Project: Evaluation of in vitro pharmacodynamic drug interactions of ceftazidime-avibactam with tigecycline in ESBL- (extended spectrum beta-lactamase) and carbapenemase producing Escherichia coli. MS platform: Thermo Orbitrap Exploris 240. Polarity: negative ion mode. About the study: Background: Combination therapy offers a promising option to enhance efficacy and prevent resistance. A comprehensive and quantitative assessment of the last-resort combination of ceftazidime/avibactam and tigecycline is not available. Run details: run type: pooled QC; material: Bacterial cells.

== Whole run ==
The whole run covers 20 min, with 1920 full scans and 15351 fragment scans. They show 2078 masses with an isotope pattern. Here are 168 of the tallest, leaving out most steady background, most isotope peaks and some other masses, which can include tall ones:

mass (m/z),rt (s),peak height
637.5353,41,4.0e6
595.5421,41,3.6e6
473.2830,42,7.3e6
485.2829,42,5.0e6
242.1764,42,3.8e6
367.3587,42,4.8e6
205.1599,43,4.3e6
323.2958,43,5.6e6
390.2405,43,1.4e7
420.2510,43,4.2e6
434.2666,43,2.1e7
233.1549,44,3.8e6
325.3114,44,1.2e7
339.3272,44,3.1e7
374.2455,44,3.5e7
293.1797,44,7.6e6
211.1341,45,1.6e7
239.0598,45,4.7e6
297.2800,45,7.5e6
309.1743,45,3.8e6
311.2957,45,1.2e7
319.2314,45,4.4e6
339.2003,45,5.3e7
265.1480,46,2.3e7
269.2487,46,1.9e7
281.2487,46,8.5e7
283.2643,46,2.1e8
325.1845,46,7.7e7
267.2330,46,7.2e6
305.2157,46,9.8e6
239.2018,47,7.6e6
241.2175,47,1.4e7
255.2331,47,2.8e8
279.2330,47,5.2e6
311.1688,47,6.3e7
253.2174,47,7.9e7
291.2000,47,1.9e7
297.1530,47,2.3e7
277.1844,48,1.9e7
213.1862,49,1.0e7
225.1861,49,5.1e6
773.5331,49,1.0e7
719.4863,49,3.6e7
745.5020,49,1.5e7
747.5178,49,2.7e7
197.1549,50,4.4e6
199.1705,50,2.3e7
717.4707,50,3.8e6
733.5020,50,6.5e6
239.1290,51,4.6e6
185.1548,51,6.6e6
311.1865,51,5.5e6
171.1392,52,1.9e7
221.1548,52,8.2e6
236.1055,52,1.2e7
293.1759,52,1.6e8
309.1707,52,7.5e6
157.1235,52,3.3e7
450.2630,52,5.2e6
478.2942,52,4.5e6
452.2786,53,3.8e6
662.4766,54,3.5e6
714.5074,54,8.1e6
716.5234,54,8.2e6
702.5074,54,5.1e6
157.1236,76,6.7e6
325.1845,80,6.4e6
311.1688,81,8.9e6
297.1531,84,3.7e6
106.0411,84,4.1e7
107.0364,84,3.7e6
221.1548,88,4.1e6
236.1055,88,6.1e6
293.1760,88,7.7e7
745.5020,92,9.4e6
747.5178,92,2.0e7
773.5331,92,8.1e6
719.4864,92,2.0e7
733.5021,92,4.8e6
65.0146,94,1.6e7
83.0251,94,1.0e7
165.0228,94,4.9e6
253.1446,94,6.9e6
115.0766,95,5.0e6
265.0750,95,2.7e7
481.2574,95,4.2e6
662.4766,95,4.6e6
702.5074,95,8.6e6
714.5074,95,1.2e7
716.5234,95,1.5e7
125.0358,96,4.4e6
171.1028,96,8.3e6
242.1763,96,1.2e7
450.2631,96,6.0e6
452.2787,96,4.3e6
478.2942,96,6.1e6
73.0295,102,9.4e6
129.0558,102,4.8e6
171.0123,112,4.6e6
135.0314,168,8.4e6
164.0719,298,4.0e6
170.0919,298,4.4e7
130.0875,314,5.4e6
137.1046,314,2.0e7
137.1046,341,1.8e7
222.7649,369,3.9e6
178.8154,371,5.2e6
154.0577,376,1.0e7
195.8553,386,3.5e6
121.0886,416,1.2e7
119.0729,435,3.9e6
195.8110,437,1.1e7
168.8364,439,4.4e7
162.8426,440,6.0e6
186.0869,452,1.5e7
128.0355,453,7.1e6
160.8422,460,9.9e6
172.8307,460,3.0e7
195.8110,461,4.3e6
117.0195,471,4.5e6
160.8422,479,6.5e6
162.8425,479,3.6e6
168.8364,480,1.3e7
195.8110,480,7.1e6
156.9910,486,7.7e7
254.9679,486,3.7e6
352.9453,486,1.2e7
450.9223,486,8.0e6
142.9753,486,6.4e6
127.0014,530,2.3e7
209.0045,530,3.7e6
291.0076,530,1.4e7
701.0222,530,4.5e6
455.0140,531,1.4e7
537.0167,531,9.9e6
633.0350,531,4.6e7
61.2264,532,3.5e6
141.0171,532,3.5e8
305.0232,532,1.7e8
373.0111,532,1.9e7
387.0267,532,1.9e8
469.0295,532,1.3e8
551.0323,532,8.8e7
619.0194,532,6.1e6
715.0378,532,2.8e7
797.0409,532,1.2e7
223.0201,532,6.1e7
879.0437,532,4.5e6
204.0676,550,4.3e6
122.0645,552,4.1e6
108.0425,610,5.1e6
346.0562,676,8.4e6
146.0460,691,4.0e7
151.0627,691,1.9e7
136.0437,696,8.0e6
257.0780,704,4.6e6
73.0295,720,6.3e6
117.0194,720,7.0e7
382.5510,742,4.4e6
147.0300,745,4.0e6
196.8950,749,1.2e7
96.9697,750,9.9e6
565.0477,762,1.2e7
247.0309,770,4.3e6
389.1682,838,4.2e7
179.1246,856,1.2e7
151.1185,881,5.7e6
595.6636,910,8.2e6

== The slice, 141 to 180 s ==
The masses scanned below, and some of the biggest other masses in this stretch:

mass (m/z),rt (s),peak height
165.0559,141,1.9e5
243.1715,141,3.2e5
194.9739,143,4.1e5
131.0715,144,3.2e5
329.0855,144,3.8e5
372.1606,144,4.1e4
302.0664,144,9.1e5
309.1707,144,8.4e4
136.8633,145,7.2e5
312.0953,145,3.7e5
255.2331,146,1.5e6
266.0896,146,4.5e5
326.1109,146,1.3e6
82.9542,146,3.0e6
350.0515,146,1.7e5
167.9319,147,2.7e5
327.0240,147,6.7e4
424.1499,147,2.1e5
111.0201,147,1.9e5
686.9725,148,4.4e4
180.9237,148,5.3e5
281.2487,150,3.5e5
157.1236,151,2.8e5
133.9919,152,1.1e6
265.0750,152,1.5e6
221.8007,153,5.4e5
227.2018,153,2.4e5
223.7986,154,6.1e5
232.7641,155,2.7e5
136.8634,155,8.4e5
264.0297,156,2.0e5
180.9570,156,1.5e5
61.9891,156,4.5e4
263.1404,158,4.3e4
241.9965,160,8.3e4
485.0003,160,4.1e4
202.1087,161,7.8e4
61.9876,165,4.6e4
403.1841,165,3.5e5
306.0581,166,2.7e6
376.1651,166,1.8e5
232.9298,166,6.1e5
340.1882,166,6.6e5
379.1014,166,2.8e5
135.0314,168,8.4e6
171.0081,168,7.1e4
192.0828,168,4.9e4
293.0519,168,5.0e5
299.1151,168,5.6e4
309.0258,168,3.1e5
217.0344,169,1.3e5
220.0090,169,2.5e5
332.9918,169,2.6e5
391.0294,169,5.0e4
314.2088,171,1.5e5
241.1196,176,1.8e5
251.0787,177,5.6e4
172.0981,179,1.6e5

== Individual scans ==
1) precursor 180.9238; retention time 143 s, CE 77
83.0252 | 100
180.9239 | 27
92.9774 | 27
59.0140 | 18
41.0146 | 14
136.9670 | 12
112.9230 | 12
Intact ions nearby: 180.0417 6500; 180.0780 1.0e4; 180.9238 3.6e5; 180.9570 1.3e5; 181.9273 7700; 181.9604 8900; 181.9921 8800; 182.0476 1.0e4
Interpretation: No confident formula. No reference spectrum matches.

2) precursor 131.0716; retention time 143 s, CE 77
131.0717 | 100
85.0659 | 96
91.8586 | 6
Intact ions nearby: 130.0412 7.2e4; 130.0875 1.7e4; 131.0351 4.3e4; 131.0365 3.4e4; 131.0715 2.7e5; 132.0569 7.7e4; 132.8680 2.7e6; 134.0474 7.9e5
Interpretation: Ion formula C6H11O3-; adduct and structure open. This scan alone may not settle the call.
Annotated peaks:
85.0659 C5H9O- loss of CH2O2
131.0717 precursor

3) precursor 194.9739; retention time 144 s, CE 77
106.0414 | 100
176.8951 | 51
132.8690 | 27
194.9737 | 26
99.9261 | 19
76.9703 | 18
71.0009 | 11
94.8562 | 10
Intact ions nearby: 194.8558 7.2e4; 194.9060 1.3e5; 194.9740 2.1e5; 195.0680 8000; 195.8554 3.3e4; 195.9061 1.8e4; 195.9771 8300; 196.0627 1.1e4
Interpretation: Likely inorganic or metal-containing ion.

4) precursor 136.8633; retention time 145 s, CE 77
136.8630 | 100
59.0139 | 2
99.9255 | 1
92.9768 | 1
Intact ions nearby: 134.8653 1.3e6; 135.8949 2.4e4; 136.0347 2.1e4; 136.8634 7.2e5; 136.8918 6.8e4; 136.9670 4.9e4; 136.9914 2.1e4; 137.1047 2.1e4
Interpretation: Likely inorganic or metal-containing ion. This scan alone may not settle the call.

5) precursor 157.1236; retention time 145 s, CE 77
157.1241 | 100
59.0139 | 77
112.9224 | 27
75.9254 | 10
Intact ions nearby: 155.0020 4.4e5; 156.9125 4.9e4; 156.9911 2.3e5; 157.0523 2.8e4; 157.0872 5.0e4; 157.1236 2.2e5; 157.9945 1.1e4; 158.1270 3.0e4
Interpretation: Ion C9H17O2-, likely [M-H]- of C9H18O2; structure open. The spectrum may be mixed.
Annotated peaks:
59.0139 C2H3O2- loss of C7H14
157.1241 precursor
Structure candidates for C9H18O2 [M-H]-, most likely first:
Heptyl acetate, CCCCCCCOC(C)=O: 0.26
not listed: 0.74

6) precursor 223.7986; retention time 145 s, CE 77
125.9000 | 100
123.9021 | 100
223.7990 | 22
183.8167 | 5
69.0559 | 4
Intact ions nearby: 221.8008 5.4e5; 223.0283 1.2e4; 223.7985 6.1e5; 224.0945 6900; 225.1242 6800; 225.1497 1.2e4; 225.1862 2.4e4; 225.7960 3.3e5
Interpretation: Likely inorganic or metal-containing ion. This scan alone may not settle the call.

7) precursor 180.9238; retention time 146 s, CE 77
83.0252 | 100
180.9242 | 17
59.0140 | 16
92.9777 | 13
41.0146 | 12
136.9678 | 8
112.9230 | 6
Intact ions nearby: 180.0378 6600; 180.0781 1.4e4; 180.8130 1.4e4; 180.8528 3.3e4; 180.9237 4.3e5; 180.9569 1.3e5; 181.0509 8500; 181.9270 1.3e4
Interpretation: No confident formula. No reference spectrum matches.

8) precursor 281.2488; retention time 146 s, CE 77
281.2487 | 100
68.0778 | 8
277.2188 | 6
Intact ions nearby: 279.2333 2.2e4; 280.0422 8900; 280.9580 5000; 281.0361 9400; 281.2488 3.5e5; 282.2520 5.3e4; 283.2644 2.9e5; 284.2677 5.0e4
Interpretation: Ion formula C18H33O2-; adduct and structure open. This scan alone may not settle the call.

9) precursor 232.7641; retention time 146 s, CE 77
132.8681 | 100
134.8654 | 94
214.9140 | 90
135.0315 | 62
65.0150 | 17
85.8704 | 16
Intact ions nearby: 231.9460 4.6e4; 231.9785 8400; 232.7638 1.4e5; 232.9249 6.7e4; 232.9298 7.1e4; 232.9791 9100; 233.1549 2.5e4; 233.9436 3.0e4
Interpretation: Likely inorganic or metal-containing ion. The spectrum may be mixed.

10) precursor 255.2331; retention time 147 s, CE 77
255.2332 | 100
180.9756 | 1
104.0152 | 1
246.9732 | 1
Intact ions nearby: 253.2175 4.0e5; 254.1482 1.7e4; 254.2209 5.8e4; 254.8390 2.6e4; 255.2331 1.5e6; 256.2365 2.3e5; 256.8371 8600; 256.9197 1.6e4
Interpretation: Ion formula C16H31O2-; adduct and structure open. May be an in-source fragment.

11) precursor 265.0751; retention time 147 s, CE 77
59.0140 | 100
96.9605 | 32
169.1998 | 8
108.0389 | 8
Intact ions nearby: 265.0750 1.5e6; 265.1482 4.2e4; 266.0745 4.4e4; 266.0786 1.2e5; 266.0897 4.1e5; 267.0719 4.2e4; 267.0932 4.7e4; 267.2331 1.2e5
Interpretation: Ion C10H17O6S-, likely [M-H]- of C10H18O6S; structure open.
Annotated peaks:
59.0140 C2H3O2-
96.9605 HO4S-

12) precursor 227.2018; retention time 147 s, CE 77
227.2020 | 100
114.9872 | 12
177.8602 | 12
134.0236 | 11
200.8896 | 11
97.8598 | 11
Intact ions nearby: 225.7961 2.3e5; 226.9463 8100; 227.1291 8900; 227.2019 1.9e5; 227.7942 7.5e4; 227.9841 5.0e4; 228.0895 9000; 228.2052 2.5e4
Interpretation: Ion formula C14H27O2-; adduct and structure open.

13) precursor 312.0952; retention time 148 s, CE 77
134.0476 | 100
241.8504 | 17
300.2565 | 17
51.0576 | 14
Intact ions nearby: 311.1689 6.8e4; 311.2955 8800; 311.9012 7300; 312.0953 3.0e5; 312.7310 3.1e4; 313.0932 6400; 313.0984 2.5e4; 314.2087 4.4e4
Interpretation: Ion formula C11H14N5O6-; adduct and structure open.
Annotated peaks:
134.0476 C5H4N5-

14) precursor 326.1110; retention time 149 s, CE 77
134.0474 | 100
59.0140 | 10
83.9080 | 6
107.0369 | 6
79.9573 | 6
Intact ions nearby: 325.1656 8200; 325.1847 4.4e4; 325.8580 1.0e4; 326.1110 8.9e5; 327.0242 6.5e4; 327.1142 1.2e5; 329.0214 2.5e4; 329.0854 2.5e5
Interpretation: Comes out with scan 13, and the two masses fit one molecule, C10H13N5O4, as [M+HCOO]- there and [M+CH3COO]- here. Likely Adenosine, Nc1ncnc2c1ncn2C1OC(CO)C(O)C1O (C10H13N5O4, [M+CH3COO]-). Likely class: Purine nucleosides.
Annotated peaks:
59.0140 C2H3O2-
107.0369 C4H3N4-
134.0474 C5H4N5- deprotonated adenine
Structure candidates for C10H13N5O4 [M+CH3COO]-, most likely first:
Adenosine, Nc1ncnc2c1ncn2C1OC(CO)C(O)C1O: 0.71
not listed: 0.29

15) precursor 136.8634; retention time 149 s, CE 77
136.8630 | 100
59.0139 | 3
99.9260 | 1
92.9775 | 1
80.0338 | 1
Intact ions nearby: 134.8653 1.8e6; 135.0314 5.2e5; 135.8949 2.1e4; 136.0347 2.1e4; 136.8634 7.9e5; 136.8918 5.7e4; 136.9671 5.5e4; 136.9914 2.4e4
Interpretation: Likely inorganic or metal-containing ion. This scan alone may not settle the call.

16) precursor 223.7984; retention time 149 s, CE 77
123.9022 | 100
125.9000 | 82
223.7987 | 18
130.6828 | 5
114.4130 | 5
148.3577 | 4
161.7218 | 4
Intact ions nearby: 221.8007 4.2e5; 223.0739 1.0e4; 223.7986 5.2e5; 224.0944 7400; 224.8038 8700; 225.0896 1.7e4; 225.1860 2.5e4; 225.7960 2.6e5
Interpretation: Likely inorganic or metal-containing ion. This scan alone may not settle the call.

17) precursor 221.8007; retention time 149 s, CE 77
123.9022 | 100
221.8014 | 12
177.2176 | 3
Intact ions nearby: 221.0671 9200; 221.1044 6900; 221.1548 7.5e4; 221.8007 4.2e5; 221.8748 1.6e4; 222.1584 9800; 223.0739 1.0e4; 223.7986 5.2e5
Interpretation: Likely inorganic or metal-containing ion.

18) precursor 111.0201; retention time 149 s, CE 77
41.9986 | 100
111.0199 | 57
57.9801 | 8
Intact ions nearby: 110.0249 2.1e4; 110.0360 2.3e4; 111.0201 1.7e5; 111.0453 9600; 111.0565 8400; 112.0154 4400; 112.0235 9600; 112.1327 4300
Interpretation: Ion formula C4H3N2O2-; adduct and structure open. This scan alone may not settle the call.
Annotated peaks:
41.9986 CNO- loss of C3H3NO
111.0199 precursor

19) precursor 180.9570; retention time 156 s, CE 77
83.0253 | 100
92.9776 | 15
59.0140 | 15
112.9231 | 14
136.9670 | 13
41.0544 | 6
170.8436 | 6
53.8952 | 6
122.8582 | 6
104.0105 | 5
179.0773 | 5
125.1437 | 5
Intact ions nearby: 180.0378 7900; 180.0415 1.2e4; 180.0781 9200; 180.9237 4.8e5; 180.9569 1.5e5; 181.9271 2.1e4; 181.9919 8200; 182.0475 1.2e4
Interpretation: No confident formula. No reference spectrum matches. The spectrum may be mixed.

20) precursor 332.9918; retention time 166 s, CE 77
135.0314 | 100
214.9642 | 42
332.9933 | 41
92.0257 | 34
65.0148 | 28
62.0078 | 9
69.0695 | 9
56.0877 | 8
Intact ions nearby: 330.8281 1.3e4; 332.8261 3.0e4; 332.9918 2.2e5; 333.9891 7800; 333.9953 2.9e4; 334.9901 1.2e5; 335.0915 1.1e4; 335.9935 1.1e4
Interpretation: No confident formula. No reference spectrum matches.

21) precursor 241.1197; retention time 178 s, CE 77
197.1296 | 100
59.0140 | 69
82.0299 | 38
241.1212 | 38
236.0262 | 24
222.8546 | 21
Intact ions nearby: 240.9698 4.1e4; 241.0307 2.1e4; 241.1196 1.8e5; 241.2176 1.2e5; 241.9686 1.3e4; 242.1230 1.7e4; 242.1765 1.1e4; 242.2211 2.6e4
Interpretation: Ion C11H17N2O4-, likely [M-H]- of C11H18N2O4; structure open. The spectrum may be mixed.
Annotated peaks:
59.0140 C2H3O2-
82.0299 C4H4NO-
197.1296 C10H17N2O2- loss of CO2
241.1212 precursor

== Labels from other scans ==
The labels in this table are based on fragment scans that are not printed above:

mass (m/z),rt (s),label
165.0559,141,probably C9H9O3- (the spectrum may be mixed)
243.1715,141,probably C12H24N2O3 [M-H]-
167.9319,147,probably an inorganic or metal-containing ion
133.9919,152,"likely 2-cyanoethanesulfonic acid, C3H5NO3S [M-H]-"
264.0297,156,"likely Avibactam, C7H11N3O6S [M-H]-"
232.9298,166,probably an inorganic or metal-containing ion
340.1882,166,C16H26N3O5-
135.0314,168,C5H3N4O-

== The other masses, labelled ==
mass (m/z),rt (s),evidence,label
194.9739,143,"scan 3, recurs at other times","probably an inorganic or metal-containing ion (perhaps background, or a peak's tail)"
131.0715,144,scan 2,probably C6H11O3-
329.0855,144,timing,probably [M+NO3]- of the molecule that gives 326.1109 (likely Adenosine)
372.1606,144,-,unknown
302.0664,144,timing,probably [M+Cl]- of the molecule that gives 326.1109 (likely Adenosine)
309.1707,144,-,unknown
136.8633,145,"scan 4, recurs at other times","probably an inorganic or metal-containing ion (perhaps background, or a peak's tail)"
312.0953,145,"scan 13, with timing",probably [M+HCOO]- of the molecule that gives 326.1109 (likely Adenosine)
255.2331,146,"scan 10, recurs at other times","probably C16H31O2- (perhaps background, or a peak's tail)"
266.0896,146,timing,probably [M-H]- of the molecule that gives 326.1109 (likely Adenosine)
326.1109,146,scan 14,"likely Adenosine, C10H13N5O4 [M+CH3COO]-"
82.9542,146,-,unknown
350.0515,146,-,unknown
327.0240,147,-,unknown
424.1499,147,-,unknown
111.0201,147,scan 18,probably C4H3N2O2-
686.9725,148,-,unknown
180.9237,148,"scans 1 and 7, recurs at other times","unknown (perhaps background, or a peak's tail)"
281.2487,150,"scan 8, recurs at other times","probably C18H33O2- (perhaps background, or a peak's tail)"
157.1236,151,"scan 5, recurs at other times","probably C9H18O2 [M-H]- (the spectrum may be mixed) (perhaps background, or a peak's tail)"
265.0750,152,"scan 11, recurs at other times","probably C10H18O6S [M-H]- (perhaps background, or a peak's tail)"
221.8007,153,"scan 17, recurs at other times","probably an inorganic or metal-containing ion (perhaps background, or a peak's tail)"
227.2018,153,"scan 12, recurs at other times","probably C14H27O2- (perhaps background, or a peak's tail)"
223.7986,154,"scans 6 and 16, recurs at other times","probably an inorganic or metal-containing ion (perhaps background, or a peak's tail)"
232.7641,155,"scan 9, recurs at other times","probably an inorganic or metal-containing ion (perhaps background, or a peak's tail)"
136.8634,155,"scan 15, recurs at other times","probably an inorganic or metal-containing ion (perhaps background, or a peak's tail)"
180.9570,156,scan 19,unknown
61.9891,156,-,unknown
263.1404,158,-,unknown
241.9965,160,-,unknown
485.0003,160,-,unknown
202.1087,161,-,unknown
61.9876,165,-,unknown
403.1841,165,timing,probably [M+NO3]- of the molecule that gives 340.1882 (C16H27N3O5)
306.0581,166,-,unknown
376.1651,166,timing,probably [M+Cl]- of the molecule that gives 340.1882 (C16H27N3O5)
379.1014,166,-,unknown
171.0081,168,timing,probably [M+Cl]- of the molecule that gives 135.0314 (C5H4N4O)
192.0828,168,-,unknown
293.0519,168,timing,probably [2M+Na-2H]- of the molecule that gives 135.0314 (C5H4N4O)
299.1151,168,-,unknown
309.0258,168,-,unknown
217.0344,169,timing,probably [M-H+CH3COONa]- of the molecule that gives 135.0314 (C5H4N4O)
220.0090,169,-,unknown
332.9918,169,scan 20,unknown
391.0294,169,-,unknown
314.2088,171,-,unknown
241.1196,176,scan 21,probably C11H18N2O4 [M-H]- (the spectrum may be mixed)
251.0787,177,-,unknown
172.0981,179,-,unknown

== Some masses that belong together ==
- At 146 s, 5 masses probably come from one molecule, likely Adenosine (C10H13N5O4): 326.1109 [M+CH3COO]-, 266.0896 [M-H]-, 312.0953 [M+HCOO]-, 302.0664 [M+Cl]- and 329.0855 [M+NO3]-.
- At 166 s, 3 masses probably come from one molecule, C16H27N3O5: 340.1882 [M-H]-, 376.1651 [M+Cl]- and 403.1841 [M+NO3]-.
- At 168 s, 4 masses probably come from one molecule, C5H4N4O: 135.0314 [M-H]-, 171.0081 [M+Cl]-, 217.0344 [M-H+CH3COONa]- and 293.0519 [2M+Na-2H]-.